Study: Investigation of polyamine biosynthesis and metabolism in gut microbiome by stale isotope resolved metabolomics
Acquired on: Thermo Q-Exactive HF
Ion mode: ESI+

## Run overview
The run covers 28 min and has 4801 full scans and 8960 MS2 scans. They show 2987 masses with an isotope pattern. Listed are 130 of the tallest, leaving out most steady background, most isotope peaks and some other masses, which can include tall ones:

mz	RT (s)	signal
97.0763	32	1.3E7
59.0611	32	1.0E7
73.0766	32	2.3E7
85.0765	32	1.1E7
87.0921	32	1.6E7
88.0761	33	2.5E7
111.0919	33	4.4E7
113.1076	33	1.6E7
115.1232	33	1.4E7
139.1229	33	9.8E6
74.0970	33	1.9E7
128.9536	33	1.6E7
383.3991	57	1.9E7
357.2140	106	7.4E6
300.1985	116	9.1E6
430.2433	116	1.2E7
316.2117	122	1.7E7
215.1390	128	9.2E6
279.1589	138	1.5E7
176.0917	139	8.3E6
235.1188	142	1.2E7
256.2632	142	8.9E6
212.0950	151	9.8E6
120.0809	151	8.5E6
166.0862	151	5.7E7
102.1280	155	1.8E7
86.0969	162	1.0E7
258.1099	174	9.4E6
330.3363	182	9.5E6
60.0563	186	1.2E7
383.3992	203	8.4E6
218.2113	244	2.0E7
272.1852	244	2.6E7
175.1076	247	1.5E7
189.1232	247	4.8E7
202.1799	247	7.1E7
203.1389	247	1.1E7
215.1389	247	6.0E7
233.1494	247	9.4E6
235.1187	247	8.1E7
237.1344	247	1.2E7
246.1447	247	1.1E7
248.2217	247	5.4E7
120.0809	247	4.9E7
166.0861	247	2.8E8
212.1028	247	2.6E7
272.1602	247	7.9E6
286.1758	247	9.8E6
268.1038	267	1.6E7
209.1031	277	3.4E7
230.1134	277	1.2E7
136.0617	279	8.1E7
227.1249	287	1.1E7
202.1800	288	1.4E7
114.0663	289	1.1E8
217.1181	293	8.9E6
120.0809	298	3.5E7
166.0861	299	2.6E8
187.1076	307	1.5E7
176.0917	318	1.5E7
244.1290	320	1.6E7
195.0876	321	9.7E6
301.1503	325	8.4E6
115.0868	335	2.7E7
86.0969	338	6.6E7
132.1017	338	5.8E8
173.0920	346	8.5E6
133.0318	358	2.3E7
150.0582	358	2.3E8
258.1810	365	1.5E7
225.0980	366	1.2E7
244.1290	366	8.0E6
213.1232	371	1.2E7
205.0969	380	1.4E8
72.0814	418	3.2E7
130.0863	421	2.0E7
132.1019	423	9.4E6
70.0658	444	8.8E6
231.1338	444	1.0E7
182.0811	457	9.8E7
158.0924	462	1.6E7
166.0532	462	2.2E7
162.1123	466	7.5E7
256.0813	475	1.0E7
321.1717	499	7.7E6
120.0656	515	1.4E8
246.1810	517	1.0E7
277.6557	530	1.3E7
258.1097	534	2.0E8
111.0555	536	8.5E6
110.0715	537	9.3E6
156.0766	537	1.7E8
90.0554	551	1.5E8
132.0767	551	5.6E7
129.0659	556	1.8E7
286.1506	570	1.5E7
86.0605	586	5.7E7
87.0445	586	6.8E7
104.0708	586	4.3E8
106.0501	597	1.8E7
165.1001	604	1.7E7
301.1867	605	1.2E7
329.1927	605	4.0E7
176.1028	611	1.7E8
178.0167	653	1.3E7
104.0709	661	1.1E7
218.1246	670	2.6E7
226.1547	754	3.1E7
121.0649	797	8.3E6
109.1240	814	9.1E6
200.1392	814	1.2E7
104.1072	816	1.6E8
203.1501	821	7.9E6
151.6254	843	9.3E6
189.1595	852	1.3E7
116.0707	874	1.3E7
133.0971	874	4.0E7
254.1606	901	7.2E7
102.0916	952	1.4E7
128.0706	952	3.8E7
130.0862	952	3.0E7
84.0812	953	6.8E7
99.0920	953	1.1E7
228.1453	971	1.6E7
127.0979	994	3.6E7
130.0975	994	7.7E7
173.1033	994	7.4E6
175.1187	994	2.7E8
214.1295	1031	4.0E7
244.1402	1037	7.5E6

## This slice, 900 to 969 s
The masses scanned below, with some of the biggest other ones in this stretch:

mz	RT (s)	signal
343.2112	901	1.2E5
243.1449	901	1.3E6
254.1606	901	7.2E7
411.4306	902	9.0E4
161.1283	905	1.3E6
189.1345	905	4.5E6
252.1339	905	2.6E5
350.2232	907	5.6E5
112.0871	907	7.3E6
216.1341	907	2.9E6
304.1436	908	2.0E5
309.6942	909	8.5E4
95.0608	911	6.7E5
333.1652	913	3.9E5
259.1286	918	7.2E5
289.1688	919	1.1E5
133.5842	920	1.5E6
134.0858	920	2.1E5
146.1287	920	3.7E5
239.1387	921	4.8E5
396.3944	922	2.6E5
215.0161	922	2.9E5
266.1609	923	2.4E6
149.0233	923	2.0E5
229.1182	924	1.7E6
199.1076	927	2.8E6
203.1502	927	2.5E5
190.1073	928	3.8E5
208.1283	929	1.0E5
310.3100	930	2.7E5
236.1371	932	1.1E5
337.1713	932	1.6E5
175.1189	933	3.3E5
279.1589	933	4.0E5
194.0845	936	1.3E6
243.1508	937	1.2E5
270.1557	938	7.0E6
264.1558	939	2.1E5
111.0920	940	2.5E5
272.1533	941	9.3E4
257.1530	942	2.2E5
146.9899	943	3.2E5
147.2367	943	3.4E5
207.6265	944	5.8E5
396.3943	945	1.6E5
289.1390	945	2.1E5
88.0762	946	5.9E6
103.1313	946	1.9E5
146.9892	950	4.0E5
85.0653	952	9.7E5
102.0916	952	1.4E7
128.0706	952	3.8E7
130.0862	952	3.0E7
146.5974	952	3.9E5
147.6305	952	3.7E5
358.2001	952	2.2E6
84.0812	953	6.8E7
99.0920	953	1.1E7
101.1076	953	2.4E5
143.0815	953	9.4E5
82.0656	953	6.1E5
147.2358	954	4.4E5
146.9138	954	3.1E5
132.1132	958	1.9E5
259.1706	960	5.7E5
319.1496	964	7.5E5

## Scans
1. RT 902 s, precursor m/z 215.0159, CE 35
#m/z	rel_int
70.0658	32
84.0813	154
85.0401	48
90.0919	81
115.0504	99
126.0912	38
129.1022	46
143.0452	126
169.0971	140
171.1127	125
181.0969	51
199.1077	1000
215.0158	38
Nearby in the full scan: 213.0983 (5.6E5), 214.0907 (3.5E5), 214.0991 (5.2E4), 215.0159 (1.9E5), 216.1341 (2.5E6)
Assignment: No formula scored well. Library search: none.

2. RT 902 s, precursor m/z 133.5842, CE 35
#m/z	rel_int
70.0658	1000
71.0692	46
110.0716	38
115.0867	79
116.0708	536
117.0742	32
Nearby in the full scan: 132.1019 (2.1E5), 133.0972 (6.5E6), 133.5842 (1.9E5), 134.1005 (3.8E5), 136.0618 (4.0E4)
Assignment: No formula scored well. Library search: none. The spectrum may be mixed.

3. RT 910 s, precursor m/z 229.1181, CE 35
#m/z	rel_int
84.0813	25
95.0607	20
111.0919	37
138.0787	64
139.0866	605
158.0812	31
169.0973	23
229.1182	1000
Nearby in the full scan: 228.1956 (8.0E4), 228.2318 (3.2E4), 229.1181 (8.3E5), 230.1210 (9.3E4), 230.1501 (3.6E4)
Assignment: The ion is C10H17N2O4+.
Peak assignments: 229.1182 = C10H17N2O4+ (precursor); 158.0812 = C7H12NO3+; 139.0866 = C7H11N2O+; 138.0787 = C7H10N2O+•; 111.0919 = C6H11N2+; 84.0813 = C5H10N+

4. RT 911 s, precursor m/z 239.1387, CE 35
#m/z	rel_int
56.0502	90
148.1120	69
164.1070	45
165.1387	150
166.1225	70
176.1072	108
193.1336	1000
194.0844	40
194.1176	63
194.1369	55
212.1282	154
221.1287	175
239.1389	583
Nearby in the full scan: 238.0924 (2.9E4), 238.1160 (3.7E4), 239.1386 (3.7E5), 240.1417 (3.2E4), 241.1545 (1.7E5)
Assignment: The ion is C12H19N2O3+. Class: Carboxylic acids and derivatives.
Ranked candidates for C12H18N2O3 [M+H]+: O=C(O)C1C2CNCC(C2)C2CCCC(=O)N21: 4%; 2-amino-6-(2-formyl-5-methylpyrrol-1-yl)hexanoic acid, Cc1ccc(C=O)n1CCCCC(N)C(=O)O (in silico): 4%; O=C(O)C1CC2(CN1)CC1(CCCC1)NC2=O: 3%; none of these: 89%
Peak assignments: 239.1389 = C12H19N2O3+ (precursor); 221.1287 = C12H17N2O2+; 212.1282 = C11H18NO3+; 194.1176 = C11H16NO2+; 193.1336 = C11H17N2O+; 176.1072 = C11H14NO+; 166.1225 = C10H16NO+; 165.1387 = C10H17N2+; 164.1070 = C10H14NO+; 148.1120 = C10H14N+; 56.0502 = C3H6N+

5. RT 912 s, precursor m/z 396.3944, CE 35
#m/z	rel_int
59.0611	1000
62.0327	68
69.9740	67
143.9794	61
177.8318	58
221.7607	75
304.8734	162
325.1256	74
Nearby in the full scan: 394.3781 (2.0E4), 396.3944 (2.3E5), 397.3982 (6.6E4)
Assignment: Tentative composition C24H50N3O+. Another ion of the same compound would help confirm this.
Peak assignments: 59.0611 = C2H7N2+

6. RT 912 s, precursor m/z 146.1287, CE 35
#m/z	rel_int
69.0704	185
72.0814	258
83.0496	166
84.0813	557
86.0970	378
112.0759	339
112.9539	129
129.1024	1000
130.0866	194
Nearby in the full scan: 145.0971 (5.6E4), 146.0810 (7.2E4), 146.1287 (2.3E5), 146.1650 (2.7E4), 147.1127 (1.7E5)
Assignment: Likely formula C6H15N3O ([M+H]+, ion C6H16N3O+).
Ranked candidates for C6H15N3O [M+H]+: 2-amino-N-(4-aminobutyl)acetamide, NCCCCNC(=O)CN: 34%; 2-(4-aminobutylamino)acetamide, NCCCCNCC(N)=O: 10%; Lysinamide, NCCCCC(N)C(N)=O: 9%; 5-aminopentylurea, NCCCCCNC(N)=O (in silico): 7%; none of these: 40%
Peak assignments: 129.1024 = C6H13N2O+; 86.0970 = C5H12N+; 84.0813 = C5H10N+; 72.0814 = C4H10N+; 69.0704 = C5H9+

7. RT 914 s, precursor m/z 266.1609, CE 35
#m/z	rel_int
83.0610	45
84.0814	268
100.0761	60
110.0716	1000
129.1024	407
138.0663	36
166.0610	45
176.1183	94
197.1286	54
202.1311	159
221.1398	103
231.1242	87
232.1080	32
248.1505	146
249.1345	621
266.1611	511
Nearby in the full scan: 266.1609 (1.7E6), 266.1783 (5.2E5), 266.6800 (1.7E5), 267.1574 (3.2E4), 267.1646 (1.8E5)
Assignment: Likely formula C12H19N5O2 ([M+H]+, ion C12H20N5O2+).
Ranked candidates for C12H19N5O2 [M+H]+: NCCCCC1NC(=O)C(Cc2cnc[nH]2)NC1=O (in silico): 15%; none of these: 85%
Peak assignments: 266.1611 = C12H20N5O2+ (precursor); 249.1345 = C12H17N4O2+; 248.1505 = C12H18N5O+; 231.1242 = C12H15N4O+; 202.1311 = C7H16N5O2+; 197.1286 = C10H17N2O2+; 176.1183 = C10H14N3+; 166.0610 = C7H8N3O2+; 129.1024 = C6H13N2O+; 110.0716 = C5H8N3+; 100.0761 = C5H10NO+; 84.0814 = C5H10N+; 83.0610 = C4H7N2+

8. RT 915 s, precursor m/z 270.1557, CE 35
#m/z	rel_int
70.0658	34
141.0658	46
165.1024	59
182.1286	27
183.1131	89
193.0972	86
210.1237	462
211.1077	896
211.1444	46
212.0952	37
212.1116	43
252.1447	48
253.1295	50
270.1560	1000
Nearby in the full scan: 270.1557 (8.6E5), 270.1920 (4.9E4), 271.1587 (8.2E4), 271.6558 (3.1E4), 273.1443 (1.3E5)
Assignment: Likely formula C11H19N5O3 ([M+H]+, ion C11H20N5O3+). Class: Carboxylic acids and derivatives.
Peak assignments: 270.1560 = C11H20N5O3+ (precursor); 253.1295 = C11H17N4O3+; 211.1077 = C10H15N2O3+; 210.1237 = C10H16N3O2+; 193.0972 = C10H13N2O2+; 183.1131 = C9H15N2O2+; 165.1024 = C9H13N2O+; 141.0658 = C6H9N2O2+

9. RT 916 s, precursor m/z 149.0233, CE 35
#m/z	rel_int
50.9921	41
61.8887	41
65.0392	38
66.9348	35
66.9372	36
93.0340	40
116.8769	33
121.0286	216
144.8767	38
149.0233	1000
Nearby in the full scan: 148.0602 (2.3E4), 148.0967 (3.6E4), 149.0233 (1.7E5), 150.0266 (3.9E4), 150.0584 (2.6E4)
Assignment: The ion is C8H5O3+.
Peak assignments: 149.0233 = C8H5O3+ (precursor); 121.0286 = C7H5O2+; 93.0340 = C6H5O+; 65.0392 = C5H5+

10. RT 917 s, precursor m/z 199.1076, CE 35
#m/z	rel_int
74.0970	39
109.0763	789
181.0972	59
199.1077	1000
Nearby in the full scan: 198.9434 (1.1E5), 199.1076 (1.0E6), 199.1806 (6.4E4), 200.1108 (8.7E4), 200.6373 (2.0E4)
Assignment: The ion is C9H15N2O3+.
Peak assignments: 199.1077 = C9H15N2O3+ (precursor); 181.0972 = C9H13N2O2+; 109.0763 = C6H9N2+; 74.0970 = C4H12N+

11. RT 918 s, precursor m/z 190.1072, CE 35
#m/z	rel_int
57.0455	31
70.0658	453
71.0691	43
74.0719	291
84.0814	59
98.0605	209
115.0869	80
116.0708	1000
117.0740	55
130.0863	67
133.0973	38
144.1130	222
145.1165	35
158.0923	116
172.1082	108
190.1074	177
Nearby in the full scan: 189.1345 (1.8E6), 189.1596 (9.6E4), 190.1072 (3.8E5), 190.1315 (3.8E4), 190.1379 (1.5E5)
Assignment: The ion is C8H16NO4+.
Peak assignments: 190.1074 = C8H16NO4+ (precursor); 130.0863 = C6H12NO2+; 116.0708 = C5H10NO2+; 98.0605 = C5H8NO+; 84.0814 = C5H10N+; 70.0658 = C4H8N+

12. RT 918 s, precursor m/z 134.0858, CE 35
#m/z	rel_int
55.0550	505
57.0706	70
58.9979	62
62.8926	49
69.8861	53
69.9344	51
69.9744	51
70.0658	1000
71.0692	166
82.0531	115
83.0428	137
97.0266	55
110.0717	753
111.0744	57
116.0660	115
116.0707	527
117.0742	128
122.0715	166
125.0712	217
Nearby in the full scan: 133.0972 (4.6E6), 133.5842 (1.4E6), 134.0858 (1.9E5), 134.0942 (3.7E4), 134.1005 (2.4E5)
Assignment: Small ions: 57.0706 C4H9+. No formula scored well. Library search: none. The spectrum may be mixed.

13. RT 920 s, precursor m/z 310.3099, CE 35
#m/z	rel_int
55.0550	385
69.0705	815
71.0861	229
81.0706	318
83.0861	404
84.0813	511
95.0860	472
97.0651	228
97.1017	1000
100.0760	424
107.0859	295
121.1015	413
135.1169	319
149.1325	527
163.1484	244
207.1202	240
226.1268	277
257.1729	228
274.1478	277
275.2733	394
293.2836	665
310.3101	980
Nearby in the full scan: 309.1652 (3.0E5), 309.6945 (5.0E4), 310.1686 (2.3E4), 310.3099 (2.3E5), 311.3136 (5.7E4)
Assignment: Likely formula C20H39NO ([M+H]+, ion C20H40NO+).
Peak assignments: 310.3101 = C20H40NO+ (precursor); 293.2836 = C20H37O+; 275.2733 = C20H35+; 163.1484 = C12H19+; 149.1325 = C11H17+; 135.1169 = C10H15+; 121.1015 = C9H13+; 107.0859 = C8H11+; 100.0760 = C5H10NO+; 97.1017 = C7H13+; 97.0651 = C6H9O+; 95.0860 = C7H11+; 84.0813 = C5H10N+; 83.0861 = C6H11+; 81.0706 = C6H9+; 71.0861 = C5H11+; 69.0705 = C5H9+; 55.0550 = C4H7+

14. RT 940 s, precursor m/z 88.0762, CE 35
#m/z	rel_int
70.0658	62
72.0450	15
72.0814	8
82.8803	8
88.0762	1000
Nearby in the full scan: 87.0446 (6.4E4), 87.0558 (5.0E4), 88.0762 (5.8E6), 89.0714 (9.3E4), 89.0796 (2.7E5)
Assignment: Likely formula C4H9NO ([M+H]+, ion C4H10NO+).
Peak assignments: 88.0762 = C4H10NO+ (precursor); 72.0450 = C3H6NO+; 70.0658 = C4H8N+

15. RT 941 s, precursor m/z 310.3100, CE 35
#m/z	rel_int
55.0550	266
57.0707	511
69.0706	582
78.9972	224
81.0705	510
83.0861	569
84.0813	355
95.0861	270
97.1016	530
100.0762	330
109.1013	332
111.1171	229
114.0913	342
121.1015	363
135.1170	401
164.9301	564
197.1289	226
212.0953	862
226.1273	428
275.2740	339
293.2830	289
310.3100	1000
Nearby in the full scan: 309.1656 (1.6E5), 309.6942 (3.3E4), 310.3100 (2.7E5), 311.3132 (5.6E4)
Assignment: Tentative composition C20H40NO+.
Peak assignments: 310.3100 = C20H40NO+ (precursor); 275.2740 = C20H35+; 135.1170 = C10H15+; 121.1015 = C9H13+; 114.0913 = C6H12NO+; 111.1171 = C8H15+; 109.1013 = C8H13+; 100.0762 = C5H10NO+; 97.1016 = C7H13+; 95.0861 = C7H11+; 84.0813 = C5H10N+; 83.0861 = C6H11+; 81.0705 = C6H9+; 69.0706 = C5H9+; 57.0707 = C4H9+; 55.0550 = C4H7+

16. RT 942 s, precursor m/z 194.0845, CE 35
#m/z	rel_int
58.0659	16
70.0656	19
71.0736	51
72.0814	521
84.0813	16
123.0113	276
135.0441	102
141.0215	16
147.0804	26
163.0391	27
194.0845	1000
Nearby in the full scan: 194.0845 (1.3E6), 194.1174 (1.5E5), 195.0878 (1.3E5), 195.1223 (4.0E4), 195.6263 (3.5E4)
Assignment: Tentatively 3-[2-hydroxypropyl(methyl)amino]propane-1-sulfonic acid, CC(O)CN(C)CCCS(=O)(=O)O or a related isomer (C7H17NO4S, [M+H-H2O]+).
Ranked candidates for C7H17NO4S [M+H-H2O]+: 3-[2-hydroxypropyl(methyl)amino]propane-1-sulfonic acid, CC(O)CN(C)CCCS(=O)(=O)O: 27%; C[N+](C)(CCO)CCCS(=O)(=O)[O-]: 3%; none of these: 70%
Peak assignments: 194.0845 = C7H16NO3S+ (precursor); 123.0113 = C3H7O3S+; 72.0814 = C4H10N+

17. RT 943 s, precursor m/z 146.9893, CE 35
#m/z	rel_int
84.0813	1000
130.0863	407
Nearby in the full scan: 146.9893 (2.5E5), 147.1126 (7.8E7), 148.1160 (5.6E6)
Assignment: No formula scored well. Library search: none. The spectrum may be mixed.

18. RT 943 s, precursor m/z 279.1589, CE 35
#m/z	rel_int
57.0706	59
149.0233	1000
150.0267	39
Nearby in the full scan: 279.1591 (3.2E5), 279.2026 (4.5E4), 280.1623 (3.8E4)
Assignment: Likely formula C16H22O4 ([M+H]+, ion C16H23O4+). Class: Benzene and substituted derivatives.
Peak assignments: 149.0233 = C8H5O3+; 57.0706 = C4H9+

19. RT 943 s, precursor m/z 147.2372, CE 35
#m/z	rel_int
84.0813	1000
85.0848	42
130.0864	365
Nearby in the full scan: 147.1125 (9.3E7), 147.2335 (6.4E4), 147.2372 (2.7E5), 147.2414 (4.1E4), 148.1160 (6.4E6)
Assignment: No formula scored well. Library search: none. The spectrum may be mixed.

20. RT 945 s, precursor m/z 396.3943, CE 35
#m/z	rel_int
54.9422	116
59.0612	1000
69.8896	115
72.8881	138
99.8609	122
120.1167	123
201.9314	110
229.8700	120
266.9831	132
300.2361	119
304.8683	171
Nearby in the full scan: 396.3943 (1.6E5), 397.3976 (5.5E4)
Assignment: Tentative composition C24H50N3O+. Another ion of the same compound would help confirm this. Some main peaks are unassigned, so the spectrum may be mixed.

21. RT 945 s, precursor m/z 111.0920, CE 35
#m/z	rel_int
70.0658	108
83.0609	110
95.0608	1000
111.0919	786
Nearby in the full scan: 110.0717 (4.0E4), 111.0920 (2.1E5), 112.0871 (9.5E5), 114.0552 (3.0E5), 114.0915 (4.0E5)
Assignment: The ion is C6H11N2+. This scan alone may not settle the call.
Peak assignments: 111.0919 = C6H11N2+ (precursor); 95.0608 = C5H7N2+; 83.0609 = C4H7N2+; 70.0658 = C4H8N+

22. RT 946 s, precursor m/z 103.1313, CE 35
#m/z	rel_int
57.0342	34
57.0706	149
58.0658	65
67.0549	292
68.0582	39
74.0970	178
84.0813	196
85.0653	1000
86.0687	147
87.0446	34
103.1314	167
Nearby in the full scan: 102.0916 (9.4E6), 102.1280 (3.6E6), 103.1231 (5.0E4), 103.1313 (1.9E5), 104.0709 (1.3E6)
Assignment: Tentative composition C6H16N+. What was isolated is the M+1 isotope of that ion. The spectrum may be mixed.

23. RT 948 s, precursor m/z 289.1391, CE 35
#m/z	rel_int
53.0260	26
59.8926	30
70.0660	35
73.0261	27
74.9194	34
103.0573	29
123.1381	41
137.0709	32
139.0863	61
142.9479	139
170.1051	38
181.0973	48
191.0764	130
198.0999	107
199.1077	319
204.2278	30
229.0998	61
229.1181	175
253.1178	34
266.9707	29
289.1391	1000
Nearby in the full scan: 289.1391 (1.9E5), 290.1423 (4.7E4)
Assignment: Losses from the precursor: 2 H2O to 253.1178, C2H4O2 to 229.1181. Small ions: 137.0709 C7H9N2O+. No formula scored well. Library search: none.

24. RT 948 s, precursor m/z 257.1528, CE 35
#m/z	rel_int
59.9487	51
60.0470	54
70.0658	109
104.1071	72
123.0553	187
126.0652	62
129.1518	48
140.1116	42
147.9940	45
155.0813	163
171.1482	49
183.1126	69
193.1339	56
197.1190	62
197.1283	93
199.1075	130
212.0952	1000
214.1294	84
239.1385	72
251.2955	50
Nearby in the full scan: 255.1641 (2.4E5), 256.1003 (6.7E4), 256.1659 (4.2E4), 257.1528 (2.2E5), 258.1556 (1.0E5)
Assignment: Losses from the precursor: C2H7N to 212.0952. Small ions: 104.1071 C5H14NO+, 70.0658 C4H8N+. No formula scored well. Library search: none.

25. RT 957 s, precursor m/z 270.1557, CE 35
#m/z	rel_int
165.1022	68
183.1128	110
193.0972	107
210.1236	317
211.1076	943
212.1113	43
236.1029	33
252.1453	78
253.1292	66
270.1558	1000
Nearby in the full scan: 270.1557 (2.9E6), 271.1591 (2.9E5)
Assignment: Likely formula C11H19N5O3 ([M+H]+, ion C11H20N5O3+). Class: Carboxylic acids and derivatives.
Peak assignments: 270.1558 = C11H20N5O3+ (precursor); 253.1292 = C11H17N4O3+; 252.1453 = C11H18N5O2+; 211.1076 = C10H15N2O3+; 210.1236 = C10H16N3O2+; 193.0972 = C10H13N2O2+; 183.1128 = C9H15N2O2+; 165.1022 = C9H13N2O+

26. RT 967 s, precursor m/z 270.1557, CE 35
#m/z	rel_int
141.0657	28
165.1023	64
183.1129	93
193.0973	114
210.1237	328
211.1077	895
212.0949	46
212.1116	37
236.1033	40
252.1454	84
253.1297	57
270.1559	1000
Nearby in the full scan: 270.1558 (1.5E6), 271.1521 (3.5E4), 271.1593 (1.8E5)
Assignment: Likely formula C11H19N5O3 ([M+H]+, ion C11H20N5O3+).
Peak assignments: 270.1559 = C11H20N5O3+ (precursor); 253.1297 = C11H17N4O3+; 252.1454 = C11H18N5O2+; 211.1077 = C10H15N2O3+; 210.1237 = C10H16N3O2+; 193.0973 = C10H13N2O2+; 183.1129 = C9H15N2O2+; 165.1023 = C9H13N2O+

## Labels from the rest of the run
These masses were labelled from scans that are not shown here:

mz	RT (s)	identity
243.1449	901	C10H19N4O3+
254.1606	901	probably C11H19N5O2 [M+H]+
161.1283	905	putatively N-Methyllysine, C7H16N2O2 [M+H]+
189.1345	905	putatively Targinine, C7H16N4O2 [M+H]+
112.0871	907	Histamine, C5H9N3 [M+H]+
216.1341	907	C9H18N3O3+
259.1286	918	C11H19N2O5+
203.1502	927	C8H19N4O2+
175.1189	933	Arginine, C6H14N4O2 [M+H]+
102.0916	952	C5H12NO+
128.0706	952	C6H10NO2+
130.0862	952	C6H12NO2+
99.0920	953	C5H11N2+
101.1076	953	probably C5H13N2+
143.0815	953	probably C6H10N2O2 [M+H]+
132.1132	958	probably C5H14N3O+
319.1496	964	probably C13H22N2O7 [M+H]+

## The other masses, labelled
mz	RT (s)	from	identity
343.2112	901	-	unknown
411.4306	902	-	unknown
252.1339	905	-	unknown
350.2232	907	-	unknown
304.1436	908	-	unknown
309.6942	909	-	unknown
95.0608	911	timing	probably [M+H-NH3]+ of the molecule that gives 112.0871 (Histamine)
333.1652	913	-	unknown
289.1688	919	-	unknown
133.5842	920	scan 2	unknown
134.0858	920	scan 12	unknown
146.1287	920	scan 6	probably C6H15N3O [M+H]+
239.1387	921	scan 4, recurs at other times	C12H19N2O3+ (perhaps background, or a peak's tail)
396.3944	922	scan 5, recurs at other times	tentatively C24H50N3O+ (perhaps background, or a peak's tail)
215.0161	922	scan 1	unknown
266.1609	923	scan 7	probably C12H19N5O2 [M+H]+
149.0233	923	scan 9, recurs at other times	C8H5O3+ (perhaps background, or a peak's tail)
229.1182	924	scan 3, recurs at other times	C10H17N2O4+ (perhaps background, or a peak's tail)
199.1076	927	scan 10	C9H15N2O3+
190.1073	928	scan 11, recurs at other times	C8H16NO4+ (perhaps background, or a peak's tail)
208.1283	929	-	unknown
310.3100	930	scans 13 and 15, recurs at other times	probably C20H39NO [M+H]+ (perhaps background, or a peak's tail)
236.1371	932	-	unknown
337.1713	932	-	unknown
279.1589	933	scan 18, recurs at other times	probably C16H22O4 [M+H]+ (perhaps background, or a peak's tail)
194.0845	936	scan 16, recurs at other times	tentatively 3-[2-hydroxypropyl(methyl)amino]propane-1-sulfonic acid or an isomer, C7H17NO4S [M+H-H2O]+, usually a lab contaminant (perhaps background, or a peak's tail)
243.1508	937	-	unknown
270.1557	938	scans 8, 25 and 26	probably C11H19N5O3 [M+H]+
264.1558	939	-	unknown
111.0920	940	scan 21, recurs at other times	probably C6H11N2+ (perhaps background, or a peak's tail)
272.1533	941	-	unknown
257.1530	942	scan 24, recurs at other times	unknown (perhaps background, or a peak's tail)
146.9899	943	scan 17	unknown
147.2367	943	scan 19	unknown
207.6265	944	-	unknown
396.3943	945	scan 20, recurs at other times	tentatively C24H50N3O+ (the spectrum may be mixed) (perhaps background, or a peak's tail)
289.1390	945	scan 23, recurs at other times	unknown (perhaps background, or a peak's tail)
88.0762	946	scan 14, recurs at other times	probably C4H9NO [M+H]+ (perhaps background, or a peak's tail)
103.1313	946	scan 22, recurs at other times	perhaps an isotope peak of C6H16N+ (perhaps background, or a peak's tail)
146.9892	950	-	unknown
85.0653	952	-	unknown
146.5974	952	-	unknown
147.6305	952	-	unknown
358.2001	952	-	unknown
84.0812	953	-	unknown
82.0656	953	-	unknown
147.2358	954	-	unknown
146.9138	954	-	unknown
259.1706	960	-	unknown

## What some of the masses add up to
- At 907 s, 2 masses probably come from one molecule, Histamine (C5H9N3): 112.0871 [M+H]+ and 95.0608 [M+H-NH3]+.